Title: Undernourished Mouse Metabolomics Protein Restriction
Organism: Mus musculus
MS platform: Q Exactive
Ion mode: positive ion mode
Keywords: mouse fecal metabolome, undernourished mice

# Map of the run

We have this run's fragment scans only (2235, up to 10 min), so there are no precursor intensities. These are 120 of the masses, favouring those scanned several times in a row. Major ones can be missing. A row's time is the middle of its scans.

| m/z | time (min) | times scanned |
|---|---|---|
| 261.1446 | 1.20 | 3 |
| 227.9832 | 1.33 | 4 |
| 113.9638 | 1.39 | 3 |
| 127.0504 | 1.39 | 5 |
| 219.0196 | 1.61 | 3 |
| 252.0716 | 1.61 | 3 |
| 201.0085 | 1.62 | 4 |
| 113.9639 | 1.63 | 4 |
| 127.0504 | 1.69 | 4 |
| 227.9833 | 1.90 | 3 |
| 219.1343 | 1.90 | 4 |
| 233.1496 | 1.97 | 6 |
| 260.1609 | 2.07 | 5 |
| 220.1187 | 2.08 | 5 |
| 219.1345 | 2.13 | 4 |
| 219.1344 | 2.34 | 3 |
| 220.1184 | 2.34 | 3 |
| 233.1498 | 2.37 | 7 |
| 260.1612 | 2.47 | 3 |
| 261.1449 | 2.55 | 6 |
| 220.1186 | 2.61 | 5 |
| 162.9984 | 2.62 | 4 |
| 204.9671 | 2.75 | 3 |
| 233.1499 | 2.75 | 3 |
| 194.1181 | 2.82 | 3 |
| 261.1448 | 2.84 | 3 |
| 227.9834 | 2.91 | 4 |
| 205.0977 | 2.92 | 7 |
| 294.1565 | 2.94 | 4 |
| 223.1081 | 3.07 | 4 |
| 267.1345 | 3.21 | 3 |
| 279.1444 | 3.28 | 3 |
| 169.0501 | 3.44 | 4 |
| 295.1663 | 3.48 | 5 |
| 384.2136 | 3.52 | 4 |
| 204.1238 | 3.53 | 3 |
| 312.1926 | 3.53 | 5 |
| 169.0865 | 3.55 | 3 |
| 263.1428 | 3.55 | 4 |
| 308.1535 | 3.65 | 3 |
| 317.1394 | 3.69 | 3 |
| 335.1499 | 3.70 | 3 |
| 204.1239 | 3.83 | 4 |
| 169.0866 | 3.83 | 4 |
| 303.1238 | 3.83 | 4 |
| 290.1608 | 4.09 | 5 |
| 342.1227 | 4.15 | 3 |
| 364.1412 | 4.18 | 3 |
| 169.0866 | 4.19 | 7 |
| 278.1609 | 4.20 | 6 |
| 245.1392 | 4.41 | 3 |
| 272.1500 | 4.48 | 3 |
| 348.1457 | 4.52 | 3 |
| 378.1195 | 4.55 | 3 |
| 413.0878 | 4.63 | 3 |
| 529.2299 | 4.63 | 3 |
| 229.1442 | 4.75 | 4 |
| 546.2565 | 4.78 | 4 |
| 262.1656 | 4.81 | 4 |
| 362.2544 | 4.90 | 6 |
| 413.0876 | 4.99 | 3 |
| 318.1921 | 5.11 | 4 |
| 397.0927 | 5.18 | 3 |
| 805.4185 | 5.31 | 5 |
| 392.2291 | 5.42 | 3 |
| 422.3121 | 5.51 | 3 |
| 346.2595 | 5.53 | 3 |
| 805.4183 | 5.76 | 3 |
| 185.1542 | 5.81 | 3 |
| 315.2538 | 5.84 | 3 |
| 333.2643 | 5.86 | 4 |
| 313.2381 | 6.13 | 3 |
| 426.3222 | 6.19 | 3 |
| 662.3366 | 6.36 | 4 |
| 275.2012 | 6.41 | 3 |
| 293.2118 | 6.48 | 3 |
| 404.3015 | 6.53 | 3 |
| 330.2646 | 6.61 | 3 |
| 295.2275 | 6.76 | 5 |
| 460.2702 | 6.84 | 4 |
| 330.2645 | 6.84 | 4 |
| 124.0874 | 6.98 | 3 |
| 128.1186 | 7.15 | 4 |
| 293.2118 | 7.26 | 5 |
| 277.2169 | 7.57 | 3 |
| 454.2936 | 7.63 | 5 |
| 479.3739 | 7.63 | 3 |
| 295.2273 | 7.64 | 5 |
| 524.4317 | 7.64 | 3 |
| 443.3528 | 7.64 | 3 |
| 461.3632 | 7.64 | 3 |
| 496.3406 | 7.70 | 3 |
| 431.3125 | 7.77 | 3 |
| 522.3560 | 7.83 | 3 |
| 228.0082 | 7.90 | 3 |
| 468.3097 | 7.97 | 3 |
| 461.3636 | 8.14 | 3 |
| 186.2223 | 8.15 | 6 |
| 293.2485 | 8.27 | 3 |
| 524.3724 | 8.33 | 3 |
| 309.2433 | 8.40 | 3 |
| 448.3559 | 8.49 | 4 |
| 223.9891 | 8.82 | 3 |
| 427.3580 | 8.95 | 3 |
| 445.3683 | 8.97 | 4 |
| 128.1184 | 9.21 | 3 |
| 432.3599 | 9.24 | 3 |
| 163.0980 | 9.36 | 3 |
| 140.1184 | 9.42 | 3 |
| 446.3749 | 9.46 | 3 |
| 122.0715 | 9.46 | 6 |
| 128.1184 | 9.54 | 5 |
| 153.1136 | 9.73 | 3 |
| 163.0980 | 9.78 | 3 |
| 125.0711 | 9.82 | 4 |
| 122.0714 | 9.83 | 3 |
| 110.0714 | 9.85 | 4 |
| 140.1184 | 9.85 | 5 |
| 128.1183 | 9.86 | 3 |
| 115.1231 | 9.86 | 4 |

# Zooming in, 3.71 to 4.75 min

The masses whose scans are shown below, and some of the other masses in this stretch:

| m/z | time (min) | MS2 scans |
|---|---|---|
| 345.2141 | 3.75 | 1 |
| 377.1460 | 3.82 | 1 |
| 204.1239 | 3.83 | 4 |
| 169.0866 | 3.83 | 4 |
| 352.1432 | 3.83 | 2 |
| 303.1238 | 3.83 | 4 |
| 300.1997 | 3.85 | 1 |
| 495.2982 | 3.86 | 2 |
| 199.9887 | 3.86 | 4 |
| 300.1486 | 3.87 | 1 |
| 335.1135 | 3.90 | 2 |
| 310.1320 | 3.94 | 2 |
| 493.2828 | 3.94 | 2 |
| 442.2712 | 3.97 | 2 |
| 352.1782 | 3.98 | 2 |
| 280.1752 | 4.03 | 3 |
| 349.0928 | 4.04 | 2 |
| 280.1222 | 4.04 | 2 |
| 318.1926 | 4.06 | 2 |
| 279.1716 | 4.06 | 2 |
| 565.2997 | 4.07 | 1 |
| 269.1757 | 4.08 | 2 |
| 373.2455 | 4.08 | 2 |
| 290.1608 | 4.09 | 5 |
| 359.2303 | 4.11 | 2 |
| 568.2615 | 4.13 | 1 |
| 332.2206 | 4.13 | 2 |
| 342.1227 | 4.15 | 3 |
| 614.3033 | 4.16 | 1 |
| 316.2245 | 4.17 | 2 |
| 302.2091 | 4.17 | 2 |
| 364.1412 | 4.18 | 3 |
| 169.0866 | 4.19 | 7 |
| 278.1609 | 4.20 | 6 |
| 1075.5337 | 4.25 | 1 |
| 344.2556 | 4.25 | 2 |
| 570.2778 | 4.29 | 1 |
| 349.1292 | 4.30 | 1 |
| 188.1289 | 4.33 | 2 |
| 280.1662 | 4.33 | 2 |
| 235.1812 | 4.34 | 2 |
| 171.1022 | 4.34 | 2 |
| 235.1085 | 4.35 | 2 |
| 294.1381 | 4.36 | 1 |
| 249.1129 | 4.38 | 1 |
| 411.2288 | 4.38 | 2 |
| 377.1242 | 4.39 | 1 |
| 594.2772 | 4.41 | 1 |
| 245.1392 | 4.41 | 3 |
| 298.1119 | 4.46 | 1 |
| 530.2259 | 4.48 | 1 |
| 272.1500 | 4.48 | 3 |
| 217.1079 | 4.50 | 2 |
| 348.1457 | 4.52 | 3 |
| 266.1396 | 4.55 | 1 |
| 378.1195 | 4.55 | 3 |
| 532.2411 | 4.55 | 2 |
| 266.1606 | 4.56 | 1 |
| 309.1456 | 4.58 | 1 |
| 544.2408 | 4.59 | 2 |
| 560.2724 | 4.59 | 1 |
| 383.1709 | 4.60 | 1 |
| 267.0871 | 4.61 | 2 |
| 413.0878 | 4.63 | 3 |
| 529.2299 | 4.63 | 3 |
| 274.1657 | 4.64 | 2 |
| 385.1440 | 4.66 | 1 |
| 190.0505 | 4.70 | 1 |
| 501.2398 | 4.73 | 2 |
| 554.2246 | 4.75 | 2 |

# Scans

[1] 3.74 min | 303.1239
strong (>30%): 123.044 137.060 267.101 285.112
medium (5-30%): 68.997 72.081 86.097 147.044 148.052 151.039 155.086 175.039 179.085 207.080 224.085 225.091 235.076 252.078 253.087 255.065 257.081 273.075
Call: Ion C17H19O5+; neutral C17H18O5, RDBE 9; structure open.
Peaks:
- m/z 285.112 C17H17O4+ loss of H2O
- m/z 273.075 C15H13O5+ loss of C2H6
- m/z 267.101 C17H15O3+ loss of 2 H2O
- m/z 257.081 C15H13O4+ loss of C2H6O
- m/z 255.065 C15H11O4+
- m/z 253.087 C16H13O3+
- m/z 252.078 C16H12O3+•
- m/z 235.076 C16H11O2+
- m/z 225.091 C15H13O2+ loss of C2H6O3
- m/z 207.080 C15H11O+
- m/z 179.085 C14H11+ loss of C3H8O5
- m/z 175.039 C10H7O3+ loss of C7H12O2
- m/z 155.086 C12H11+ loss of C5H8O5
- m/z 151.039 C8H7O3+ loss of C9H12O2
- m/z 148.052 C9H8O2+•
- m/z 147.044 C9H7O2+ loss of C8H12O3
- m/z 137.060 C8H9O2+ loss of C9H10O3
- m/z 123.044 C7H7O2+ loss of C10H12O3
- m/z 68.997 C3HO2+

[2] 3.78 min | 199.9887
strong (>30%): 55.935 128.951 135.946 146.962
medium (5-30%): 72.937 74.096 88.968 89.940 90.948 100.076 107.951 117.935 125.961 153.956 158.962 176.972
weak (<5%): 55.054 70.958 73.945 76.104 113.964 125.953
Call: Likely inorganic or metal-containing ion.

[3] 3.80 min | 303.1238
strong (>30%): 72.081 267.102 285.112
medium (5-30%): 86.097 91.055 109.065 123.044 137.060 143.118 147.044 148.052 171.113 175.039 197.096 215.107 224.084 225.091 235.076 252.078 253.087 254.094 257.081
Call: Ion formula probably C17H19O5+.
Ranked candidates for C17H18O5 [M+H]+:
- COc1ccc(C2CCC3(O)C=CC(=O)C2(C)C3=O)cc1O, p=0.07
- COc1cc(C=Cc2cc(O)cc(O)c2)cc(O)c1CCO, p=0.05
- COc1c(C)cc(C2(O)COC3=CC(=O)C=CC3C2)cc1O, p=0.03
- other, p=0.85
Peaks:
- m/z 285.112 C17H17O4+ loss of H2O
- m/z 267.102 C17H15O3+ loss of 2 H2O
- m/z 257.081 C15H13O4+ loss of C2H6O
- m/z 253.087 C16H13O3+
- m/z 235.076 C16H11O2+
- m/z 225.091 C15H13O2+ loss of C2H6O3
- m/z 215.107 C14H15O2+ loss of C3H4O3
- m/z 197.096 C14H13O+ loss of C3H6O4
- m/z 175.039 C10H7O3+ loss of C7H12O2
- m/z 147.044 C9H7O2+ loss of C8H12O3
- m/z 137.060 C8H9O2+ loss of C9H10O3
- m/z 123.044 C7H7O2+ loss of C10H12O3
- m/z 109.065 C7H9O+ loss of C10H10O4
- m/z 91.055 C7H7+

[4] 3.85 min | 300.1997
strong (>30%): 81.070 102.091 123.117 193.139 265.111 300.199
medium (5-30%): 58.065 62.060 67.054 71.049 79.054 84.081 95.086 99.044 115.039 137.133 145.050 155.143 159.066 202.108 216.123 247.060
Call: Small ions: 155.143 C10H19O+, 137.133 C10H17+, 123.117 C9H15+, 102.091 C5H12NO+, 99.044 C5H7O2+, 95.086 C7H11+, 84.081 C5H10N+, 81.070 C6H9+, 79.054 C6H7+, 71.049 C4H7O+, 67.054 C5H7+, 62.060 C2H8NO+, 58.065 C3H8N+. Formula: undetermined. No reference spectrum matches.

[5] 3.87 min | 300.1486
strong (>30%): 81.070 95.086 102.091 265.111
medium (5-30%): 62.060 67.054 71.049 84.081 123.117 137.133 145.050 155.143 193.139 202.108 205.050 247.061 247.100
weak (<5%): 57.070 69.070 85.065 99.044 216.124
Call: Ion formula probably C11H26NO6S+. A better scan would help confirm this.
Peaks:
- m/z 265.111 C11H21O5S+ loss of H2O + NH3
- m/z 247.100 C11H19O4S+ loss of 2 H2O + NH3
- m/z 216.124 C10H18NO4+
- m/z 202.108 C9H16NO4+
- m/z 155.143 C10H19O+
- m/z 145.050 C6H9O4+
- m/z 137.133 C10H17+
- m/z 123.117 C9H15+
- m/z 99.044 C5H7O2+
- m/z 95.086 C7H11+
- m/z 85.065 C5H9O+
- m/z 81.070 C6H9+
- m/z 71.049 C4H7O+
- m/z 69.070 C5H9+
- m/z 67.054 C5H7+
- m/z 57.070 C4H9+

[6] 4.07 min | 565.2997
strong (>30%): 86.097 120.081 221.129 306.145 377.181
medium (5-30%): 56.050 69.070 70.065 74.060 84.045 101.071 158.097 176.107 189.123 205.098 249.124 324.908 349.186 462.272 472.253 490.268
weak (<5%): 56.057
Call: C26H41N6O8+; most likely C26H40N6O8 as [M+H]+. No structure assigned. Class: Polypeptides.
Peaks:
- m/z 490.268 C24H36N5O6+ loss of C2H5NO2
- m/z 472.253 C21H36N4O8+•
- m/z 462.272 C23H36N5O5+ loss of C3H5NO3
- m/z 377.181 C15H27N3O8+•
- m/z 349.186 C16H29O8+
- m/z 306.145 C15H20N3O4+
- m/z 249.124 C13H17N2O3+
- m/z 221.129 C12H17N2O2+
- m/z 205.098 C11H13N2O2+
- m/z 189.123 C8H17N2O3+
- m/z 176.107 C11H14NO+
- m/z 158.097 C11H12N+
- m/z 120.081 C8H10N+
- m/z 101.071 C4H9N2O+
- m/z 86.097 C5H12N+
- m/z 84.045 C4H6NO+
- m/z 74.060 C3H8NO+
- m/z 70.065 C4H8N+
- m/z 69.070 C5H9+
- m/z 56.050 C3H6N+

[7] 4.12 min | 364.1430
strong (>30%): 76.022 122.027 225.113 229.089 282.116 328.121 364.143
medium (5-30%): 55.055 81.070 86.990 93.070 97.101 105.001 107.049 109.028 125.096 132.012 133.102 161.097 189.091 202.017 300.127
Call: C15H26NO7S+; most likely C15H25NO7S as [M+H]+. No structure assigned. Class: Carboxylic acids and derivatives.
Ranked candidates for C15H25NO7S [M+H]+:
- NC(CSC(CC(=O)CCCCCCCC(=O)O)C(=O)O)C(=O)O (in silico), p=0.17
- other, p=0.83
Peaks:
- m/z 364.143 C15H26NO7S+ precursor
- m/z 328.121 C15H22NO5S+ loss of 2 H2O
- m/z 300.127 C14H22NO4S+ loss of CH2O2 + H2O
- m/z 282.116 C14H20NO3S+
- m/z 229.089 C11H17O3S+ loss of C4H9NO4
- m/z 225.113 C12H17O4+ loss of C3H9NO3S
- m/z 202.017 C7H8NO4S+ loss of C8H18O3
- m/z 189.091 C12H13O2+
- m/z 161.097 C11H13O+
- m/z 133.102 C10H13+
- m/z 132.012 C4H6NO2S+
- m/z 125.096 C8H13O+
- m/z 122.027 C3H8NO2S+
- m/z 109.028 C6H5O2+
- m/z 107.049 C7H7O+
- m/z 105.001 C3H5O2S+
- m/z 97.101 C7H13+
- m/z 93.070 C7H9+
- m/z 86.990 C3H3OS+
- m/z 81.070 C6H9+
- m/z 76.022 C2H6NS+
- m/z 55.055 C4H7+

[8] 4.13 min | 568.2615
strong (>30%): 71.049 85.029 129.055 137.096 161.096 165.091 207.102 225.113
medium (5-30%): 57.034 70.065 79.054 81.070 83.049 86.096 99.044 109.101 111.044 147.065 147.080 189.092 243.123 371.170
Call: Ion formula C24H42NO14+; adduct and structure open.
Peaks:
- m/z 371.170 C18H27O8+ loss of C6H15NO6
- m/z 243.123 C12H19O5+
- m/z 225.113 C12H17O4+
- m/z 207.102 C12H15O3+
- m/z 189.092 C12H13O2+
- m/z 165.091 C10H13O2+
- m/z 161.096 C11H13O+
- m/z 147.080 C10H11O+
- m/z 147.065 C6H11O4+
- m/z 137.096 C9H13O+
- m/z 129.055 C6H9O3+
- m/z 111.044 C6H7O2+
- m/z 109.101 C8H13+
- m/z 99.044 C5H7O2+
- m/z 85.029 C4H5O2+
- m/z 83.049 C5H7O+
- m/z 81.070 C6H9+
- m/z 79.054 C6H7+
- m/z 71.049 C4H7O+
- m/z 57.034 C3H5O+

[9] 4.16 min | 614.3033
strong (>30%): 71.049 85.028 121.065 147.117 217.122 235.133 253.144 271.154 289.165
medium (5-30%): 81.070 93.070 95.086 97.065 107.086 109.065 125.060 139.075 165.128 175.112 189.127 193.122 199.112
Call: C26H48NO15+; most likely C26H44O15 as [M+NH4]+. No structure assigned. Class: Fatty Acyls.
Peaks:
- m/z 289.165 C14H25O6+
- m/z 271.154 C14H23O5+
- m/z 253.144 C14H21O4+
- m/z 235.133 C14H19O3+
- m/z 217.122 C14H17O2+
- m/z 199.112 C14H15O+
- m/z 193.122 C12H17O2+
- m/z 189.127 C13H17O+
- m/z 175.112 C12H15O+
- m/z 165.128 C11H17O+
- m/z 147.117 C11H15+
- m/z 139.075 C8H11O2+
- m/z 125.060 C7H9O2+
- m/z 121.065 C8H9O+
- m/z 109.065 C7H9O+
- m/z 107.086 C8H11+
- m/z 97.065 C6H9O+
- m/z 95.086 C7H11+
- m/z 93.070 C7H9+
- m/z 85.028 C4H5O2+
- m/z 81.070 C6H9+
- m/z 71.049 C4H7O+

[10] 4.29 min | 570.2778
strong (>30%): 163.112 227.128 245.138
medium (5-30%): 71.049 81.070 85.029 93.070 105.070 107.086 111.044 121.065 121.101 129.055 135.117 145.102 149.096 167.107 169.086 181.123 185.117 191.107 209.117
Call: C24H44NO14+; most likely C24H40O14 as [M+NH4]+. No structure assigned.
Peaks:
- m/z 245.138 C12H21O5+
- m/z 227.128 C12H19O4+
- m/z 209.117 C12H17O3+
- m/z 191.107 C12H15O2+
- m/z 185.117 C10H17O3+
- m/z 181.123 C11H17O2+
- m/z 169.086 C9H13O3+
- m/z 167.107 C10H15O2+
- m/z 163.112 C11H15O+
- m/z 149.096 C10H13O+
- m/z 145.102 C11H13+
- m/z 135.117 C10H15+
- m/z 129.055 C6H9O3+
- m/z 121.101 C9H13+
- m/z 121.065 C8H9O+
- m/z 111.044 C6H7O2+
- m/z 107.086 C8H11+
- m/z 105.070 C8H9+
- m/z 93.070 C7H9+
- m/z 85.029 C4H5O2+
- m/z 81.070 C6H9+
- m/z 71.049 C4H7O+

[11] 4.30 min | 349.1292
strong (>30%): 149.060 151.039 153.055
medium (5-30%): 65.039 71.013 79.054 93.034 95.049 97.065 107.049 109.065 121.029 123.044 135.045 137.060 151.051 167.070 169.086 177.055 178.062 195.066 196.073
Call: Ion formula C18H21O7+; adduct and structure open.
Peaks:
- m/z 196.073 C10H12O4+•
- m/z 195.066 C10H11O4+ loss of C8H10O3
- m/z 178.062 C10H10O3+•
- m/z 177.055 C10H9O3+ loss of C8H12O4
- m/z 169.086 C9H13O3+ loss of C9H8O4
- m/z 167.070 C9H11O3+ loss of C9H10O4
- m/z 153.055 C8H9O3+ loss of C10H12O4
- m/z 151.039 C8H7O3+ loss of C10H14O4
- m/z 149.060 C9H9O2+
- m/z 137.060 C8H9O2+
- m/z 135.045 C8H7O2+
- m/z 123.044 C7H7O2+
- m/z 121.029 C7H5O2+
- m/z 109.065 C7H9O+
- m/z 107.049 C7H7O+
- m/z 97.065 C6H9O+
- m/z 95.049 C6H7O+
- m/z 93.034 C6H5O+
- m/z 79.054 C6H7+
- m/z 71.013 C3H3O2+
- m/z 65.039 C5H5+

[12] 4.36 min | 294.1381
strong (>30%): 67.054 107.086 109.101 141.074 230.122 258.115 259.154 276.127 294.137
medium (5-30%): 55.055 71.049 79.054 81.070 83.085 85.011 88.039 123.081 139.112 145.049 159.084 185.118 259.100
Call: C12H24NO5S+; most likely C12H23NO5S as [M+H]+. No structure assigned. Class: Carboxylic acids and derivatives.
Peaks:
- m/z 294.137 C12H24NO5S+ precursor
- m/z 276.127 C12H22NO4S+ loss of H2O
- m/z 259.100 C12H19O4S+ loss of H2O + NH3
- m/z 258.115 C12H20NO3S+ loss of 2 H2O
- m/z 230.122 C11H20NO2S+ loss of CH2O2 + H2O
- m/z 185.118 C10H17O3+ loss of C2H7NO2S
- m/z 159.084 C8H15OS+ loss of C4H9NO4
- m/z 145.049 C6H9O4+ loss of C6H15NOS
- m/z 141.074 C8H13S+ loss of C4H11NO5
- m/z 139.112 C9H15O+ loss of C3H9NO4S
- m/z 123.081 C8H11O+
- m/z 109.101 C8H13+ loss of C4H11NO5S
- m/z 107.086 C8H11+
- m/z 88.039 C3H6NO2+
- m/z 85.011 C4H5S+
- m/z 83.085 C6H11+
- m/z 81.070 C6H9+
- m/z 79.054 C6H7+
- m/z 71.049 C4H7O+
- m/z 67.054 C5H7+
- m/z 55.055 C4H7+

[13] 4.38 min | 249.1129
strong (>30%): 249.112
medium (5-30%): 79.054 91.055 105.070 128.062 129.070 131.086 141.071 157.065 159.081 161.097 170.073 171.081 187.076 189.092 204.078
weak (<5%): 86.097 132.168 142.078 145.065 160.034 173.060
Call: Level 4: C14H17O4+.
Peaks:
- m/z 249.112 C14H17O4+ precursor
- m/z 204.078 C12H12O3+•
- m/z 189.092 C12H13O2+ loss of C2H4O2
- m/z 187.076 C12H11O2+ loss of C2H6O2
- m/z 173.060 C11H9O2+ loss of C3H8O2
- m/z 171.081 C12H11O+ loss of C2H6O3
- m/z 170.073 C12H10O+•
- m/z 161.097 C11H13O+ loss of C3H4O3
- m/z 159.081 C11H11O+ loss of C3H6O3
- m/z 157.065 C11H9O+ loss of C3H8O3
- m/z 145.065 C10H9O+ loss of C4H8O3
- m/z 142.078 C11H10+•
- m/z 141.071 C11H9+ loss of C3H8O4
- m/z 131.086 C10H11+ loss of C4H6O4
- m/z 129.070 C10H9+ loss of C4H8O4
- m/z 128.062 C10H8+•
- m/z 105.070 C8H9+ loss of C6H8O4
- m/z 91.055 C7H7+ loss of C7H10O4
- m/z 79.054 C6H7+ loss of C8H10O4

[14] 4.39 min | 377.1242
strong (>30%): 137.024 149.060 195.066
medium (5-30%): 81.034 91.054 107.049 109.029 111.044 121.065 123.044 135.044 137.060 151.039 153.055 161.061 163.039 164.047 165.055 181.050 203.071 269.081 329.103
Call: C19H21O8+; most likely C19H20O8 as [M+H]+. No structure assigned.
Peaks:
- m/z 329.103 C18H17O6+ loss of CH4O2
- m/z 269.081 C16H13O4+ loss of C3H8O4
- m/z 203.071 C12H11O3+ loss of C7H10O5
- m/z 195.066 C10H11O4+ loss of C9H10O4
- m/z 181.050 C9H9O4+ loss of C10H12O4
- m/z 165.055 C9H9O3+
- m/z 163.039 C9H7O3+
- m/z 161.061 C10H9O2+
- m/z 153.055 C8H9O3+
- m/z 151.039 C8H7O3+
- m/z 149.060 C9H9O2+
- m/z 137.060 C8H9O2+
- m/z 137.024 C7H5O3+
- m/z 135.044 C8H7O2+
- m/z 123.044 C7H7O2+
- m/z 121.065 C8H9O+
- m/z 111.044 C6H7O2+
- m/z 109.029 C6H5O2+
- m/z 107.049 C7H7O+
- m/z 91.054 C7H7+
- m/z 81.034 C5H5O+

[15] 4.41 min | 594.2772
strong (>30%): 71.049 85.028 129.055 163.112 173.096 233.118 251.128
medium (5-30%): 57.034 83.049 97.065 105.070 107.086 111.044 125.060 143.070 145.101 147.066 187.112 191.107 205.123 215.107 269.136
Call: C26H44NO14+; most likely C26H40O14 as [M+NH4]+. No structure assigned.
Peaks:
- m/z 251.128 C14H19O4+
- m/z 233.118 C14H17O3+
- m/z 215.107 C14H15O2+
- m/z 205.123 C13H17O2+
- m/z 191.107 C12H15O2+
- m/z 187.112 C13H15O+
- m/z 173.096 C12H13O+
- m/z 163.112 C11H15O+
- m/z 147.066 C6H11O4+
- m/z 145.101 C11H13+
- m/z 143.070 C7H11O3+
- m/z 129.055 C6H9O3+
- m/z 125.060 C7H9O2+
- m/z 111.044 C6H7O2+
- m/z 107.086 C8H11+
- m/z 105.070 C8H9+
- m/z 97.065 C6H9O+
- m/z 85.028 C4H5O2+
- m/z 83.049 C5H7O+
- m/z 71.049 C4H7O+
- m/z 57.034 C3H5O+

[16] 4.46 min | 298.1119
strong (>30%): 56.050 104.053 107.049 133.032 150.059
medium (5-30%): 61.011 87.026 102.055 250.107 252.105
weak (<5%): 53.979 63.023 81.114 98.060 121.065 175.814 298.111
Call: [M+H]+ of C14H19NO4S, probably CSCCC(NC(=O)CCc1ccc(O)cc1)C(=O)O. Class: Carboxylic acids and derivatives.
Ranked candidates for C14H19NO4S [M+H]+:
- CSCCC(NC(=O)CCc1ccc(O)cc1)C(=O)O, p=0.71
- other, p=0.29
Peaks:
- m/z 298.111 C14H20NO4S+ precursor
- m/z 252.105 C13H18NO2S+ loss of CH2O2
- m/z 250.107 C13H16NO4+ loss of CH4S
- m/z 150.059 C5H12NO2S+ loss of C9H8O2
- m/z 133.032 C5H9O2S+ loss of C9H11NO2
- m/z 107.049 C7H7O+ hydroxybenzyl
- m/z 104.053 C4H10NS+ loss of C10H10O4
- m/z 102.055 C4H8NO2+ loss of C10H12O2S
- m/z 98.060 C5H8NO+
- m/z 87.026 C4H7S+
- m/z 61.011 C2H5S+
- m/z 56.050 C3H6N+

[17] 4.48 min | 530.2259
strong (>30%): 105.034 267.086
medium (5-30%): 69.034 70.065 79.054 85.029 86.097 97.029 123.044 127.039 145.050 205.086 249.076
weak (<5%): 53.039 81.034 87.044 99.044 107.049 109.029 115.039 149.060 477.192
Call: Small ions: 127.039 C6H7O3+, 123.044 C7H7O2+, 97.029 C5H5O2+, 86.097 C5H12N+, 85.029 C4H5O2+, 79.054 C6H7+, 70.065 C4H8N+, 69.034 C4H5O+. Tentative formulas, best first: C24H36NO12+, score 0.45; C25H40NO7S2+, score 0.08. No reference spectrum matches.

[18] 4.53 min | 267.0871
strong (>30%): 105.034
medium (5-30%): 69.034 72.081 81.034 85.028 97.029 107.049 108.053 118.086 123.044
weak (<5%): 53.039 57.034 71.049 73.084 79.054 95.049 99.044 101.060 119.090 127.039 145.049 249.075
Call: Ion formula C13H15O6+; adduct and structure open. Class: Benzene and substituted derivatives.
Ranked candidates:
- vacciniin, O=C(OCC1OC(O)C(O)C(O)C1O)c1ccccc1 as [M+H-H2O]+, p=0.42
- O=C(OC1C(CO)OC(O)C(O)C1O)c1ccccc1 as [M+H-H2O]+, p=0.04
- O=C(OC1C(O)C2COC(O2)C1O)c1ccccc1 as [M+H]+, p=0.03
- O=C(OC1C2OCC(O2)C(O)C1O)c1ccccc1 as [M+H]+, p=0.03
- O=C(OC1C2COC(O2)C(O)C1O)c1ccccc1 as [M+H]+, p=0.03
- other, p=0.45
Peaks:
- m/z 127.039 C6H7O3+ loss of C7H8O3
- m/z 123.044 C7H7O2+ loss of C6H8O4
- m/z 107.049 C7H7O+ loss of C6H8O5
- m/z 105.034 C7H5O+ loss of C6H10O5
- m/z 99.044 C5H7O2+ loss of C8H8O4
- m/z 97.029 C5H5O2+ loss of C8H10O4
- m/z 85.028 C4H5O2+ loss of C9H10O4
- m/z 81.034 C5H5O+ loss of C8H10O5
- m/z 79.054 C6H7+ loss of C7H8O6
- m/z 69.034 C4H5O+ loss of C9H10O5
- m/z 57.034 C3H5O+
- m/z 53.039 C4H5+

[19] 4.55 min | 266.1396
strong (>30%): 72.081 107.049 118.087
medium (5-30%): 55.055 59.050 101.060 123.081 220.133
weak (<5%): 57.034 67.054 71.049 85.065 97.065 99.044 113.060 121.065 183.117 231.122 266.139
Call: Ion formula C14H20NO4+; adduct and structure open. Class: Carboxylic acids and derivatives.
Peaks:
- m/z 266.139 C14H20NO4+ precursor
- m/z 220.133 C13H18NO2+ loss of CH2O2
- m/z 123.081 C8H11O+ loss of C6H9NO3
- m/z 118.087 C5H12NO2+ loss of C9H8O2
- m/z 107.049 C7H7O+ loss of C7H13NO3
- m/z 101.060 C5H9O2+ loss of C9H11NO2
- m/z 72.081 C4H10N+ loss of C10H10O4
- m/z 71.049 C4H7O+ loss of C10H13NO3
- m/z 59.050 C3H7O+
- m/z 55.055 C4H7+

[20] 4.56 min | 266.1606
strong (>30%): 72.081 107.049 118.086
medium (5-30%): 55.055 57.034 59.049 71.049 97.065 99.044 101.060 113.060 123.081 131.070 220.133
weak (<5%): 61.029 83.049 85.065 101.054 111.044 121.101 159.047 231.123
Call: Ion formula probably C11H24NO6+. Another ion of the same compound would help confirm this.
Peaks:
- m/z 231.123 C11H19O5+ loss of H2O + NH3
- m/z 131.070 C6H11O3+ loss of C5H13NO3
- m/z 123.081 C8H11O+
- m/z 118.086 C5H12NO2+ loss of C6H12O4
- m/z 113.060 C6H9O2+
- m/z 107.049 C7H7O+
- m/z 101.060 C5H9O2+ loss of C6H15NO4
- m/z 99.044 C5H7O2+
- m/z 97.065 C6H9O+
- m/z 72.081 C4H10N+ loss of C7H14O6
- m/z 71.049 C4H7O+ loss of C7H17NO5
- m/z 59.049 C3H7O+
- m/z 57.034 C3H5O+
- m/z 55.055 C4H7+

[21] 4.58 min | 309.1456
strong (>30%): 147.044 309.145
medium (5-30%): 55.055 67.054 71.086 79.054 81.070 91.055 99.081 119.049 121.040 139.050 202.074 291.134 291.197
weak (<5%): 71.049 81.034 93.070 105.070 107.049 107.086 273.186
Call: Ion formula probably C15H21N2O5+.
Peaks:
- m/z 309.145 C15H21N2O5+ precursor
- m/z 291.134 C15H19N2O4+ loss of H2O
- m/z 202.074 C11H10N2O2+•
- m/z 147.044 C9H7O2+ loss of C6H14N2O3
- m/z 139.050 C6H7N2O2+ loss of C9H14O3
- m/z 121.040 C6H5N2O+ loss of C9H16O4
- m/z 119.049 C8H7O+ loss of C7H14N2O4
- m/z 107.086 C8H11+
- m/z 107.049 C7H7O+
- m/z 105.070 C8H9+
- m/z 99.081 C6H11O+
- m/z 93.070 C7H9+
- m/z 91.055 C7H7+
- m/z 81.070 C6H9+
- m/z 81.034 C5H5O+
- m/z 79.054 C6H7+
- m/z 71.086 C5H11+
- m/z 71.049 C4H7O+
- m/z 67.054 C5H7+
- m/z 55.055 C4H7+

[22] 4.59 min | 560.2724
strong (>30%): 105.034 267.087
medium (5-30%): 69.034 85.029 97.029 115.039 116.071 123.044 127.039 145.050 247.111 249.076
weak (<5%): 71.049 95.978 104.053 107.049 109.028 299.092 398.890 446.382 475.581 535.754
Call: Ion formula probably C26H42NO12+.
Peaks:
- m/z 267.087 C13H15O6+
- m/z 249.076 C13H13O5+
- m/z 247.111 C18H15O+
- m/z 145.050 C6H9O4+
- m/z 127.039 C6H7O3+
- m/z 123.044 C7H7O2+
- m/z 116.071 C5H10NO2+
- m/z 115.039 C5H7O3+
- m/z 107.049 C7H7O+
- m/z 105.034 C7H5O+
- m/z 97.029 C5H5O2+
- m/z 85.029 C4H5O2+
- m/z 69.034 C4H5O+

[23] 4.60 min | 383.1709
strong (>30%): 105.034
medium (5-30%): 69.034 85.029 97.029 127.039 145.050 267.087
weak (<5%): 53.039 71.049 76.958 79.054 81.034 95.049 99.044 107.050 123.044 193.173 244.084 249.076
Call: Ion formula probably C19H27O8+.
Peaks:
- m/z 267.087 C13H15O6+ loss of C6H12O2
- m/z 249.076 C13H13O5+ loss of C6H14O3
- m/z 145.050 C6H9O4+
- m/z 127.039 C6H7O3+
- m/z 123.044 C7H7O2+
- m/z 105.034 C7H5O+
- m/z 97.029 C5H5O2+
- m/z 85.029 C4H5O2+
- m/z 81.034 C5H5O+
- m/z 69.034 C4H5O+

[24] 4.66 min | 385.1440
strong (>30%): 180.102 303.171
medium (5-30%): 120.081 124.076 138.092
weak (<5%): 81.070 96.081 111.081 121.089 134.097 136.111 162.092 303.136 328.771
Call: Tentative formulas, best first: C17H25N2O6S+, score 0.71. Top candidate: [M+H]+ of C17H24N2O6S. Assuming C17H25N2O6S+: peaks explained: 303.171 C17H23N2O3+, 180.102 C10H14NO2+, 138.092 C8H12NO+, 124.076 C7H10NO+, 120.081 C8H10N+. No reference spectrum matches.

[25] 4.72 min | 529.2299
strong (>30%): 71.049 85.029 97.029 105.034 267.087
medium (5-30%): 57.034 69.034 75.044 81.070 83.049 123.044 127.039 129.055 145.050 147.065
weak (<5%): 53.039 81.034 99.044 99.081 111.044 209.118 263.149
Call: Ion formula probably C25H37O12+.
Peaks:
- m/z 267.087 C13H15O6+
- m/z 147.065 C6H11O4+
- m/z 145.050 C6H9O4+
- m/z 129.055 C6H9O3+
- m/z 127.039 C6H7O3+
- m/z 123.044 C7H7O2+
- m/z 111.044 C6H7O2+
- m/z 105.034 C7H5O+
- m/z 99.044 C5H7O2+
- m/z 97.029 C5H5O2+
- m/z 85.029 C4H5O2+
- m/z 83.049 C5H7O+
- m/z 81.070 C6H9+
- m/z 81.034 C5H5O+
- m/z 75.044 C3H7O2+
- m/z 71.049 C4H7O+
- m/z 69.034 C4H5O+
- m/z 57.034 C3H5O+
- m/z 53.039 C4H5+

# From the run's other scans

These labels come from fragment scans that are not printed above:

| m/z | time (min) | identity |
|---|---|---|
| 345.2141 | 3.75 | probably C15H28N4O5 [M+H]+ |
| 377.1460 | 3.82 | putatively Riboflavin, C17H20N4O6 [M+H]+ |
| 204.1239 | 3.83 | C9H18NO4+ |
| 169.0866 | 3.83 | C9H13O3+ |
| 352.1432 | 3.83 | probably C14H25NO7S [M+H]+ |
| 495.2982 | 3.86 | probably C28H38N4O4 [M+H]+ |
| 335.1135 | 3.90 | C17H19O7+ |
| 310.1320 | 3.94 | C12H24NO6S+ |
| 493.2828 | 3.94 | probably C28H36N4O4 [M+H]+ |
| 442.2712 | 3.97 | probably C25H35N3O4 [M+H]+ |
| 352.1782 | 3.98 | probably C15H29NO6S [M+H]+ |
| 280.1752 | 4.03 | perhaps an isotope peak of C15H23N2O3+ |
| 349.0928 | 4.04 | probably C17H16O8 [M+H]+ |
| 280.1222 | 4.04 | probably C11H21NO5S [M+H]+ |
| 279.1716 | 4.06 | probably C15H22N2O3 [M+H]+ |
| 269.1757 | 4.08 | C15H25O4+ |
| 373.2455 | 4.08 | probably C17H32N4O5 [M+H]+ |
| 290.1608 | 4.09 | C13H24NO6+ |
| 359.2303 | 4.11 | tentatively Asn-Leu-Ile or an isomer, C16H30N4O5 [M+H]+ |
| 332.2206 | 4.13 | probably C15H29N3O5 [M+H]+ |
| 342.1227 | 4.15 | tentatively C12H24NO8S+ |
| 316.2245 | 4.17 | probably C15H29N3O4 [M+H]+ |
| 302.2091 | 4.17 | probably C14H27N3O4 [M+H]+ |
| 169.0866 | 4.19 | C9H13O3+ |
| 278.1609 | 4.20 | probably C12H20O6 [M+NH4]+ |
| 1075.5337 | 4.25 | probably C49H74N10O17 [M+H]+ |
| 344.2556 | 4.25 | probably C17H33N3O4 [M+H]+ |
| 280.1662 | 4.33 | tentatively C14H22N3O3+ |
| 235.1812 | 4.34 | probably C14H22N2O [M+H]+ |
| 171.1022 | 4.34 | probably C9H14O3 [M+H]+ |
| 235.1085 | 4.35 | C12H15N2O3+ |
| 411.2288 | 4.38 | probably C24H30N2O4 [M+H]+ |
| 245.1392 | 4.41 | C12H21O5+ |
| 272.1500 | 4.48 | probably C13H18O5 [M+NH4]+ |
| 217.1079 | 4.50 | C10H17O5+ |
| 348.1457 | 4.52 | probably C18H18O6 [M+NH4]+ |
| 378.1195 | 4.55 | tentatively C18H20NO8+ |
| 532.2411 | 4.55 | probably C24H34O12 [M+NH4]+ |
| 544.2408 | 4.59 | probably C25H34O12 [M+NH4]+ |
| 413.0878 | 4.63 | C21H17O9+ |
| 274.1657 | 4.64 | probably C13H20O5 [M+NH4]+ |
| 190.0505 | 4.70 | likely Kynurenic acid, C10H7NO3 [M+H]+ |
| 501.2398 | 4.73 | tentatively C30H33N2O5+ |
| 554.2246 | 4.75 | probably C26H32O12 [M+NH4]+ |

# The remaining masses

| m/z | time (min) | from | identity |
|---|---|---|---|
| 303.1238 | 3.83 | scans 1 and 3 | C17H19O5+ |
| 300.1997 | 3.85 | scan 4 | unknown |
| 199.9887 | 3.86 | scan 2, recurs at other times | probably an inorganic or metal-containing ion (perhaps background, or a peak's tail) |
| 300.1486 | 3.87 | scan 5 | tentatively C11H26NO6S+ |
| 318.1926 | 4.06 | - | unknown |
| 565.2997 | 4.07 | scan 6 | probably C26H40N6O8 [M+H]+ |
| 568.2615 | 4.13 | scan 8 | C24H42NO14+ |
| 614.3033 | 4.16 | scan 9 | probably C26H44O15 [M+NH4]+ |
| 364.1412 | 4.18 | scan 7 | probably C15H25NO7S [M+H]+ |
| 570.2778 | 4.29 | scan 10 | probably C24H40O14 [M+NH4]+ |
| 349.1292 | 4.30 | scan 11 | C18H21O7+ |
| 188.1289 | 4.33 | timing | probably [M+NH4]+ of the molecule that gives 171.1022 (C9H14O3) |
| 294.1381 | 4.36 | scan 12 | probably C12H23NO5S [M+H]+ |
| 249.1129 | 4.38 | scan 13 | C14H17O4+ |
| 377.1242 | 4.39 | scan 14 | probably C19H20O8 [M+H]+ |
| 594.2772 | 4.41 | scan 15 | probably C26H40O14 [M+NH4]+ |
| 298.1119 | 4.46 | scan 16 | likely CSCCC(NC(=O)CCc1ccc(O)cc1)C(=O)O, C14H19NO4S [M+H]+ |
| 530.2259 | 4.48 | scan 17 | unknown |
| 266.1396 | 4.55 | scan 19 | C14H20NO4+ |
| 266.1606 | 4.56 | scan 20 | tentatively C11H24NO6+ |
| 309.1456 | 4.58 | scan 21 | tentatively C15H21N2O5+ |
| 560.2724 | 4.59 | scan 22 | tentatively C26H42NO12+ |
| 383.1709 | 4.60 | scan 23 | tentatively C19H27O8+ |
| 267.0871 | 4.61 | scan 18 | C13H15O6+ |
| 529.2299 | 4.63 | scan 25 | tentatively C25H37O12+ |
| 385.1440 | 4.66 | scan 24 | unknown |

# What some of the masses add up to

- At 4.34 min, 2 masses probably come from one molecule, C9H14O3: 171.1022 [M+H]+ and 188.1289 [M+NH4]+.